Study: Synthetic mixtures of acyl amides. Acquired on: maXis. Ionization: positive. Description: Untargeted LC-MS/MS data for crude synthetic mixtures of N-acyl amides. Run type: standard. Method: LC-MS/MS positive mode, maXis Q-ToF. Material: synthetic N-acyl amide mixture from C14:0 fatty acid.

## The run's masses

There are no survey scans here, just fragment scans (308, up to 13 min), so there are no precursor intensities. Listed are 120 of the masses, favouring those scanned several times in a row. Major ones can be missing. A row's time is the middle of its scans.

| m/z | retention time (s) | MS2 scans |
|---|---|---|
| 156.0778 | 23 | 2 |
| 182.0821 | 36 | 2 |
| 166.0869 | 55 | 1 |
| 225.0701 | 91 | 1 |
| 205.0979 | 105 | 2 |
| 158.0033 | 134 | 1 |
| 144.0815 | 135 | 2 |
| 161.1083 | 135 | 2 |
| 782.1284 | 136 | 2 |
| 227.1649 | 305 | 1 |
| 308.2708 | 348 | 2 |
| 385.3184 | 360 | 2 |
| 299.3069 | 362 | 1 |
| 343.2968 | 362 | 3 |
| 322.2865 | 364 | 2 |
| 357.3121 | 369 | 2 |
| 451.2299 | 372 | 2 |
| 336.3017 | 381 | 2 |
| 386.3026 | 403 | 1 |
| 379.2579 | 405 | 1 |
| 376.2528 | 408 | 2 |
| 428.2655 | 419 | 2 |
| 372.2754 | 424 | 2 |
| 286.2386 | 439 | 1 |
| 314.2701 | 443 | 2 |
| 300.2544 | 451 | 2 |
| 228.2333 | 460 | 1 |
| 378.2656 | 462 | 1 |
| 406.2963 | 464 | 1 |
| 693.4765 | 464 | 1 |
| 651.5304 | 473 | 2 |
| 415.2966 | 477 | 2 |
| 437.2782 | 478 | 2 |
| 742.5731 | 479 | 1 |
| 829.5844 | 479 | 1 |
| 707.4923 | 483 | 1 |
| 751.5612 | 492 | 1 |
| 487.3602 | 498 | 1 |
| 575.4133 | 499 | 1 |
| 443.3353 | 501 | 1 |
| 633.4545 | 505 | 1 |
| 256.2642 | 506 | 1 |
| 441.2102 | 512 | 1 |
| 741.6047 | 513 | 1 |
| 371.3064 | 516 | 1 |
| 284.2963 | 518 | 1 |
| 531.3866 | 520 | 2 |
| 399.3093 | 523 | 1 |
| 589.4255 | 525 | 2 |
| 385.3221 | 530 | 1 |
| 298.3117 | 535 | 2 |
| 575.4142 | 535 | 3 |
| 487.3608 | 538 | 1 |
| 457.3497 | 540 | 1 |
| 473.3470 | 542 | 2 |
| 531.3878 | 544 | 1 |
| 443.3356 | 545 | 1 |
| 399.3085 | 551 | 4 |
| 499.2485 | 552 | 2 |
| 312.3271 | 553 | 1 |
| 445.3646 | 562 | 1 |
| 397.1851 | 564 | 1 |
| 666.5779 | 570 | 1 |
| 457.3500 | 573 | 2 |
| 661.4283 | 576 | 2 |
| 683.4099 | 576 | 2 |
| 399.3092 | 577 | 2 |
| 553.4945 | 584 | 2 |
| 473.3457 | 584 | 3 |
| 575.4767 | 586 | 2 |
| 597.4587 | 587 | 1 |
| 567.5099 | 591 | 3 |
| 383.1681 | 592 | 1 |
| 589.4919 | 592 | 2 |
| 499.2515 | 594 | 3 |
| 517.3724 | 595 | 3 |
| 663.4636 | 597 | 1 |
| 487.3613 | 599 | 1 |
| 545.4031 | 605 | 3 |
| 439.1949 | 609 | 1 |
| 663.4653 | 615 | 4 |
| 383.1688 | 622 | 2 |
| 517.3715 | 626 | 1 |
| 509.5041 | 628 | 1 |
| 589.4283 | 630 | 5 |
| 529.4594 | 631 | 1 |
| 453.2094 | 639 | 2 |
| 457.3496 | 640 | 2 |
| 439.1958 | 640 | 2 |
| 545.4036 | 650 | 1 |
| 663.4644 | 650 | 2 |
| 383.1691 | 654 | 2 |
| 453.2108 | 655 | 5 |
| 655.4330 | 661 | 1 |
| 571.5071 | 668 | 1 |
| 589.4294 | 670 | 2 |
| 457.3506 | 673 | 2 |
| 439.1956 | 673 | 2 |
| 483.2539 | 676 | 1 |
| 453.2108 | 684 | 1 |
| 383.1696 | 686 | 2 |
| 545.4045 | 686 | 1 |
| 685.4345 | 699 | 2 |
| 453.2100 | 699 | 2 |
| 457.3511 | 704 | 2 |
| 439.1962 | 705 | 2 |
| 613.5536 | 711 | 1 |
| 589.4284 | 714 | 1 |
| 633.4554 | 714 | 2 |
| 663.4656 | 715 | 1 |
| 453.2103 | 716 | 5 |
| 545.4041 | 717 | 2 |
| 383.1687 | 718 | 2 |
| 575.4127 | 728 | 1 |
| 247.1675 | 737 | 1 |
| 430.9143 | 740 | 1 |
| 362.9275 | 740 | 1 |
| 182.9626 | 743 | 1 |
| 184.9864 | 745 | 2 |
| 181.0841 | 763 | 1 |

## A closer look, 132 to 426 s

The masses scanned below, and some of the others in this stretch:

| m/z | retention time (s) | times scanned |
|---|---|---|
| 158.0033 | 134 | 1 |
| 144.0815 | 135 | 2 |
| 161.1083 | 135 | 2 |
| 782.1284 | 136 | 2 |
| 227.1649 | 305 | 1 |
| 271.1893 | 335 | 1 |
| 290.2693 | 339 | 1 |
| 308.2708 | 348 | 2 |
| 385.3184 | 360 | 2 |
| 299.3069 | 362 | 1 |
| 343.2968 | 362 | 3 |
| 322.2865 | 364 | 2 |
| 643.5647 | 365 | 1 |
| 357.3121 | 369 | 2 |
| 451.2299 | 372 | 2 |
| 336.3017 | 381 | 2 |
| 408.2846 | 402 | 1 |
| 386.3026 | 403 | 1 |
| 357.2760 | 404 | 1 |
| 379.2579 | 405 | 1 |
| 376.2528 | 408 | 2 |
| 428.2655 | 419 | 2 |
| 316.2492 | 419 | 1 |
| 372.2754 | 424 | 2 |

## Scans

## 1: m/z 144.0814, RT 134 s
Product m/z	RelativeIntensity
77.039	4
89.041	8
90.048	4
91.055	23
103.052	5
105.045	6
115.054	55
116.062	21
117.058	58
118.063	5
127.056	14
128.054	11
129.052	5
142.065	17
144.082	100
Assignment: Composition C10H10N+; not identified further. Likely class: Indoles and derivatives.
Annotated peaks:
144.082 C10H10N+ precursor
127.056 C10H7+ (NH3 lost)
117.058 C8H7N+•
116.062 C9H8+•
115.054 C9H7+ (CH3N lost)
91.055 C7H7+ (C3H3N lost)
77.039 C6H5+ (C4H5N lost)

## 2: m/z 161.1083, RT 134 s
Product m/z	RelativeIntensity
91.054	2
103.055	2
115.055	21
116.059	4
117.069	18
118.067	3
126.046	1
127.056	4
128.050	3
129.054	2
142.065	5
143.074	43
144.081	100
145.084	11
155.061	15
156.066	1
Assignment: [M+H]+ of C10H12N2, probably Tryptamine, NCCc1c[nH]c2ccccc12. Likely class: Indoles and derivatives.
Annotated peaks:
144.081 C10H10N+ (NH3 lost)
143.074 C10H9N+•
115.055 C9H7+ (CH6N2 lost)
Ranked candidates for C10H12N2 [M+H]+:
0.83 Tryptamine, NCCc1c[nH]c2ccccc12
0.17 not listed

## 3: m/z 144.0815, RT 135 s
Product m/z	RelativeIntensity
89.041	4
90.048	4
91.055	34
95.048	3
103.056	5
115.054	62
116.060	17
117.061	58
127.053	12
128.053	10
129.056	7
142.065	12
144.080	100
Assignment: Appears at about the same time as scan 2, and together they fit one molecule, C10H12N2, as [M+H]+ there and [M+H-NH3]+ here. That would make the ion C10H10N+.

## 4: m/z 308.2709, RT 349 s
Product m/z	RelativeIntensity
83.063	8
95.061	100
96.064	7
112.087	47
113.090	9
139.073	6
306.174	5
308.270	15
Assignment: Likely formula C18H33N3O ([M+H]+, ion C18H34N3O+). Likely class: Fatty Acyls.
Annotated peaks:
308.270 C18H34N3O+ precursor
112.087 C5H10N3+
95.061 C5H7N2+

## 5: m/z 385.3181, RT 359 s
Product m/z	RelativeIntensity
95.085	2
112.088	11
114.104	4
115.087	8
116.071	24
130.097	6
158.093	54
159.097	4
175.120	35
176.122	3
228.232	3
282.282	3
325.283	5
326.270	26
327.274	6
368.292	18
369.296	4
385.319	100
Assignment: Likely formula C20H40N4O3 ([M+H]+, ion C20H41N4O3+). Likely class: Carboxylic acids and derivatives.
Annotated peaks:
385.319 C20H41N4O3+ precursor
368.292 C20H38N3O3+ (NH3 lost)
326.270 C19H36NO3+ (CH5N3 lost)
228.232 C14H30NO+
175.120 C6H15N4O2+
158.093 C6H12N3O2+
130.097 C5H12N3O+
116.071 C5H10NO2+
115.087 C5H11N2O+
112.088 C5H10N3+
95.085 C7H11+
Ranked candidates for C20H40N4O3 [M+H]+:
0.21 C14:0 N-Acyl Arginine, CCCCCCCCCCCCCC(=O)NC(CCCN=C(N)N)C(=O)O
0.79 not listed

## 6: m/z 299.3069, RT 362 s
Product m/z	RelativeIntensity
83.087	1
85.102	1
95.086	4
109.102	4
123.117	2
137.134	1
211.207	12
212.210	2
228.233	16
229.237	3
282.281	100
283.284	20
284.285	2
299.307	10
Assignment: Tentatively N-(2-aminoethyl)hexadecanamide, CCCCCCCCCCCCCCCC(=O)NCCN or a related isomer (C18H38N2O, [M+H]+).
Annotated peaks:
299.307 C18H39N2O+ precursor
282.281 C18H36NO+ (NH3 lost)
228.233 C14H30NO+ (C4H9N lost)
211.207 C14H27O+ (C4H12N2 lost)
95.086 C7H11+

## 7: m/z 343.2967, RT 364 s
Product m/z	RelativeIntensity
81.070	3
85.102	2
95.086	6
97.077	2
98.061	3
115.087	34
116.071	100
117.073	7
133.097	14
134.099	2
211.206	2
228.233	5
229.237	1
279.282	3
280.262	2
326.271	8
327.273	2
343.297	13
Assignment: Putatively Ornithine-C14:0 (C19H38N2O3, [M+H]+): CCCCCCCCCCCCCC(=O)NC(CCCN)C(=O)O Chain isomers are possible.
Annotated peaks:
343.297 C19H39N2O3+ precursor
326.271 C19H36NO3+ (NH3 lost)
228.233 C14H30NO+
211.206 C14H27O+
133.097 C5H13N2O2+
116.071 C5H10NO2+
115.087 C5H11N2O+
98.061 C5H8NO+
97.077 C5H9N2+
95.086 C7H11+
85.102 C6H13+
81.070 C6H9+

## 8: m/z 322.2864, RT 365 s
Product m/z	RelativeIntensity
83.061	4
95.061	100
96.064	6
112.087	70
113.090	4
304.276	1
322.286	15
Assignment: Composition C19H36N3O+; not identified further. Likely class: Fatty Acyls.
Annotated peaks:
322.286 C19H36N3O+ precursor
112.087 C5H10N3+
95.061 C5H7N2+
83.061 C4H7N2+

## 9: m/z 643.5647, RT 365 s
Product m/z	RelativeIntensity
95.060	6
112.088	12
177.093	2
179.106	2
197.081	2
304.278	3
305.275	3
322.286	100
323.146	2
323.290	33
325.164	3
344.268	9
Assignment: Likely formula C19H35N3O ([2M+H]+, ion C38H71N6O2+). This ion alone may not settle the call.
Annotated peaks:
112.088 C5H10N3+
95.060 C5H7N2+

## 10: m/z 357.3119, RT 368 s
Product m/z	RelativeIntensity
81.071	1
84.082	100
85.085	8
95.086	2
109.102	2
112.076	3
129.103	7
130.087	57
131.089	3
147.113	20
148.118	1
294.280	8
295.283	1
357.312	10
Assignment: Likely formula C20H40N2O3 ([M+H]+, ion C20H41N2O3+). Likely class: Carboxylic acids and derivatives.
Annotated peaks:
357.312 C20H41N2O3+ precursor
294.280 C19H36NO+ (CH5NO2 lost)
147.113 C6H15N2O2+
130.087 C6H12NO2+
129.103 C6H13N2O+
84.082 C5H10N+
Ranked candidates for C20H40N2O3 [M+H]+:
0.13 N6-myristoyl lysine, CCCCCCCCCCCCCC(=O)NCCCCC(N)C(=O)O
0.13 Lys-C14:0, CCCCCCCCCCCCCC(=O)NC(CCCCN)C(=O)O
0.74 not listed

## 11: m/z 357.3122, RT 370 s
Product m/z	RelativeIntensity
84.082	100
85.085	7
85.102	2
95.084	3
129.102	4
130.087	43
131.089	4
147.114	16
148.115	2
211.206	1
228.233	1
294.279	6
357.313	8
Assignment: Likely formula C20H40N2O3 ([M+H]+, ion C20H41N2O3+).
Annotated peaks:
357.313 C20H41N2O3+ precursor
147.114 C6H15N2O2+
130.087 C6H12NO2+
84.082 C5H10N+
Ranked candidates for C20H40N2O3 [M+H]+:
0.13 N6-myristoyl lysine, CCCCCCCCCCCCCC(=O)NCCCCC(N)C(=O)O
0.13 Lys-C14:0, CCCCCCCCCCCCCC(=O)NC(CCCCN)C(=O)O
0.74 not listed

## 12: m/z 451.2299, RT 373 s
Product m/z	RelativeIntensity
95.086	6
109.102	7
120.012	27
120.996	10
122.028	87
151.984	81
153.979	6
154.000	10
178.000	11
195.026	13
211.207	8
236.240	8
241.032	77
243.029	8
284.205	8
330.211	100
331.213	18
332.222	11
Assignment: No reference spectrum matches. No formula scored well. Low-mass fragments fit 109.102 C8H13+, 95.086 C7H11+.

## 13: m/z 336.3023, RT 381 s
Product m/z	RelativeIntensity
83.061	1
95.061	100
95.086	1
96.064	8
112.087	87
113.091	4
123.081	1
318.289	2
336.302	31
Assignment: Likely formula C20H37N3O ([M+H]+, ion C20H38N3O+).
Annotated peaks:
336.302 C20H38N3O+ precursor
112.087 C5H10N3+
95.061 C5H7N2+

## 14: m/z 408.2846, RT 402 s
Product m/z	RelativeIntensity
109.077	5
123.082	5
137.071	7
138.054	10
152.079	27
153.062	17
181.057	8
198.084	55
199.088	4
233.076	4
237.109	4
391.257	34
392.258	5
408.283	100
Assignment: Likely formula C20H39N3O4 ([M+Na]+, ion C20H39N3NaO4+).

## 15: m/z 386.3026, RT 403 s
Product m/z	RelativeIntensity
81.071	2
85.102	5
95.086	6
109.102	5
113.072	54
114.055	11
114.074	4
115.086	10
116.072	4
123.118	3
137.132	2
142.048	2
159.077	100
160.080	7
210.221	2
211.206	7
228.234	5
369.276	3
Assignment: Comes out with scan 14, and together they fit one molecule, C20H39N3O4, as [M+Na]+ there and [M+H]+ here. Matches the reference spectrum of Citrulline-C14:0. Formula C20H39N3O4, ion [M+H]+, structure CCCCCCCCCCCCCC(=O)NC(CCCNC(N)=O)C(=O)O. The spectrum does not place double bonds or branches.
Annotated peaks:
369.276 C20H37N2O4+ (NH3 lost)
211.206 C14H27O+
159.077 C6H11N2O3+
137.132 C10H17+
123.118 C9H15+
116.072 C5H10NO2+
114.055 C5H8NO2+
113.072 C5H9N2O+
109.102 C8H13+
95.086 C7H11+
85.102 C6H13+
81.071 C6H9+

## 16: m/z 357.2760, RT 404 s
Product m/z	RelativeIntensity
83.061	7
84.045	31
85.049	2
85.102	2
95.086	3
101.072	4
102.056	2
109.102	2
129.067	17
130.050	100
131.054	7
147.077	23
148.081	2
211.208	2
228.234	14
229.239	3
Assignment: Neutral formula C19H36N2O4 ([M+H]+); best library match Gln-C14:0, SMILES CCCCCCCCCCCCCC(=O)NC(CCC(N)=O)C(=O)O. Chain isomers are possible.
Annotated peaks:
228.234 C14H30NO+
211.208 C14H27O+
147.077 C5H11N2O3+
130.050 C5H8NO3+
129.067 C5H9N2O2+
109.102 C8H13+
102.056 C4H8NO2+
101.072 C4H9N2O+
95.086 C7H11+
85.102 C6H13+
84.045 C4H6NO+
83.061 C4H7N2+

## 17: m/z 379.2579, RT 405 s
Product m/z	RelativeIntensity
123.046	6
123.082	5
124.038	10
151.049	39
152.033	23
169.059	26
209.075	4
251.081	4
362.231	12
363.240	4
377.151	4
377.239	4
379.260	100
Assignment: Appears at about the same time as scan 16, and the two masses fit one molecule, C19H36N2O4, as [M+H]+ there and [M+Na]+ here. Tentatively Gln-C14:0, CCCCCCCCCCCCCC(=O)NC(CCC(N)=O)C(=O)O or a related isomer (C19H36N2O4, [M+Na]+). Likely class: Carboxylic acids and derivatives. This ion alone may not settle the call.
Annotated peaks:
379.260 C19H36N2NaO4+ precursor
362.231 C19H33NNaO4+ (NH3 lost)
169.059 C5H10N2NaO3+
152.033 C5H7NNaO3+
151.049 C5H8N2NaO2+
124.038 C4H7NNaO2+
123.082 C8H11O+

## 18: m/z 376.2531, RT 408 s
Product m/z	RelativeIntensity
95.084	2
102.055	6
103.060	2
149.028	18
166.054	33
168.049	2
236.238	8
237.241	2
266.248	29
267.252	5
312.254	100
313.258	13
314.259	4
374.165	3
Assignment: Likely formula C19H37NO4S ([M+H]+, ion C19H38NO4S+).

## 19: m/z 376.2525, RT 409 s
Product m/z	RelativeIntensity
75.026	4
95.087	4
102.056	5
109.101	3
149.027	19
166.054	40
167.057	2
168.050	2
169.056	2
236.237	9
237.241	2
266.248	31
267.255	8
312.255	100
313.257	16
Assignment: Likely formula C19H37NO4S ([M+H]+, ion C19H38NO4S+). Likely class: Carboxylic acids and derivatives.
Annotated peaks:
312.255 C18H34NO3+ (CH4OS lost)
166.054 C5H12NO3S+
149.027 C5H9O3S+
102.056 C4H8NO2+
95.087 C7H11+
75.026 C3H7S+
Ranked candidates for C19H37NO4S [M+H]+:
0.14 4-methylsulfinyl-2-(tetradecanoylamino)butanoic acid, CCCCCCCCCCCCCC(=O)NC(CCS(C)=O)C(=O)O (in silico)
0.86 not listed

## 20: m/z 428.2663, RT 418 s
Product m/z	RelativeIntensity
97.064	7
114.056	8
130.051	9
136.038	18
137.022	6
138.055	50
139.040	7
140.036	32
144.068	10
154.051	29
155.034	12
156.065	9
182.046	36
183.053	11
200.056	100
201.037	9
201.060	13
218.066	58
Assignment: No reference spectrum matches. No formula scored well. Low-mass fragments fit 154.051 C7H8NO3+, 130.051 C5H8NO3+, 114.056 C5H8NO2+.

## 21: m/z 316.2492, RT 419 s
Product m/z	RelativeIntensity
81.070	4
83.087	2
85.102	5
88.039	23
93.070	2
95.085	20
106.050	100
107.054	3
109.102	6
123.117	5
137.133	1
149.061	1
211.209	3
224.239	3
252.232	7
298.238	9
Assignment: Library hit: CCCCCCCCCCCCCC(=O)NC(CO)C(=O)O; C17H33NO4; [M+H]+. Branching and double-bond position are not determined by this spectrum.
Annotated peaks:
298.238 C17H32NO3+ (H2O lost)
224.239 C15H30N+ (C2H4O4 lost)
149.061 C9H9O2+
137.133 C10H17+
123.117 C9H15+
109.102 C8H13+
106.050 C3H8NO3+
95.085 C7H11+
93.070 C7H9+
88.039 C3H6NO2+
85.102 C6H13+
81.070 C6H9+

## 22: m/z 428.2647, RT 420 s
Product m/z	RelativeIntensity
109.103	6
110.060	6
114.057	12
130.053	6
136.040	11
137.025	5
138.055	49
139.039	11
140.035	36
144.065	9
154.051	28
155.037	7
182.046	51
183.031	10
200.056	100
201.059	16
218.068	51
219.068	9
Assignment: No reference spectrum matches. No formula scored well. Low-mass fragments fit 154.051 C7H8NO3+, 140.035 C6H6NO3+, 138.055 C7H8NO2+, 110.060 C6H8NO+.

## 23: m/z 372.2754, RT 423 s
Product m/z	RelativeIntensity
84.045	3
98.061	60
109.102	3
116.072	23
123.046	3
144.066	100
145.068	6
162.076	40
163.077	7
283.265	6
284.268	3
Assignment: Likely formula C20H37NO5 ([M+H]+, ion C20H38NO5+). Likely class: Fatty Acyls.
Annotated peaks:
283.265 C18H35O2+ (C2H3NO3 lost)
162.076 C6H12NO4+
144.066 C6H10NO3+
116.072 C5H10NO2+
98.061 C5H8NO+
Ranked candidates for C20H37NO5 [M+H]+:
0.11 aminoadipic-acid-C14:0, CCCCCCCCCCCCCC(=O)NC(CCCC(=O)O)C(=O)O (in silico)
0.89 not listed

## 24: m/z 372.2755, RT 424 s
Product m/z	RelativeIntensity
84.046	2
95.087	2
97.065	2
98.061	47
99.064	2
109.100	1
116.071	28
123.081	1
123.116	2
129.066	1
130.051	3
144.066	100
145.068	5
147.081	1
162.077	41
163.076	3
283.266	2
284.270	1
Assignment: Likely formula C20H37NO5 ([M+H]+, ion C20H38NO5+). Likely class: Fatty Acyls.
Annotated peaks:
162.077 C6H12NO4+
144.066 C6H10NO3+
116.071 C5H10NO2+
98.061 C5H8NO+
Ranked candidates for C20H37NO5 [M+H]+:
0.11 aminoadipic-acid-C14:0, CCCCCCCCCCCCCC(=O)NC(CCCC(=O)O)C(=O)O (in silico)
0.89 not listed

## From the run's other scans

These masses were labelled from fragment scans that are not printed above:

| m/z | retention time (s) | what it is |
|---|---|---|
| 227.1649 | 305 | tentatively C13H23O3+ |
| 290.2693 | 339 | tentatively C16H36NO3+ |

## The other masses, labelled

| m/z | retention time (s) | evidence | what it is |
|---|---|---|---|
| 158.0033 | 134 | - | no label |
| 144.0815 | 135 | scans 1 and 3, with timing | probably [M+H-NH3]+ of the molecule that gives 161.1083 (likely Tryptamine) |
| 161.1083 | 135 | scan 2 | likely Tryptamine, C10H12N2 [M+H]+ |
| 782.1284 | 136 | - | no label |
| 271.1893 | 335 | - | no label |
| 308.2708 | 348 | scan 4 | probably C18H33N3O [M+H]+ |
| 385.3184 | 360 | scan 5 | probably C20H40N4O3 [M+H]+ |
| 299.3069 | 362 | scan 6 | tentatively N-(2-aminoethyl)hexadecanamide or an isomer, C18H38N2O [M+H]+, usually a lab contaminant |
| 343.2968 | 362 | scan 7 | putatively Ornithine-C14:0 or an isomer, C19H38N2O3 [M+H]+ |
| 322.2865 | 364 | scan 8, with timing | probably [M+H]+ of the molecule that gives 643.5647 (C19H35N3O) |
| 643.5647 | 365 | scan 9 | probably C19H35N3O [2M+H]+ |
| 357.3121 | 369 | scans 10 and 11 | probably C20H40N2O3 [M+H]+ |
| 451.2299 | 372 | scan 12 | no label |
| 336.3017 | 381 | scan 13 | probably C20H37N3O [M+H]+ |
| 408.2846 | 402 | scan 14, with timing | probably [M+Na]+ of the molecule that gives 386.3026 (putatively Citrulline-C14:0 or an isomer) |
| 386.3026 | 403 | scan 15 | putatively Citrulline-C14:0 or an isomer, C20H39N3O4 [M+H]+ |
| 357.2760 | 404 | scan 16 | putatively Gln-C14:0 or an isomer, C19H36N2O4 [M+H]+ |
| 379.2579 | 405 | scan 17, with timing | probably [M+Na]+ of the molecule that gives 357.2760 (putatively Gln-C14:0 or an isomer) |
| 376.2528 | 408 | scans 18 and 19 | probably C19H37NO4S [M+H]+ |
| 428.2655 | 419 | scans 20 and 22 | no label |
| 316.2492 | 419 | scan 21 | putatively CCCCCCCCCCCCCC(=O)NC(CO)C(=O)O or an isomer, C17H33NO4 [M+H]+ |
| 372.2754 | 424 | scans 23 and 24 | probably C20H37NO5 [M+H]+ |

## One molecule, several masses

- At 135 s, 2 masses probably come from one molecule, likely Tryptamine (C10H12N2): 161.1083 [M+H]+ and 144.0815 [M+H-NH3]+.
- At 365 s, 2 masses probably come from one molecule, C19H35N3O: 643.5647 [2M+H]+ and 322.2865 [M+H]+.
- At 403 s, 2 masses probably come from one molecule, putatively Citrulline-C14:0 or an isomer (C20H39N3O4): 386.3026 [M+H]+ and 408.2846 [M+Na]+.
- At 404 s, 2 masses probably come from one molecule, putatively Gln-C14:0 or an isomer (C19H36N2O4): 357.2760 [M+H]+ and 379.2579 [M+Na]+.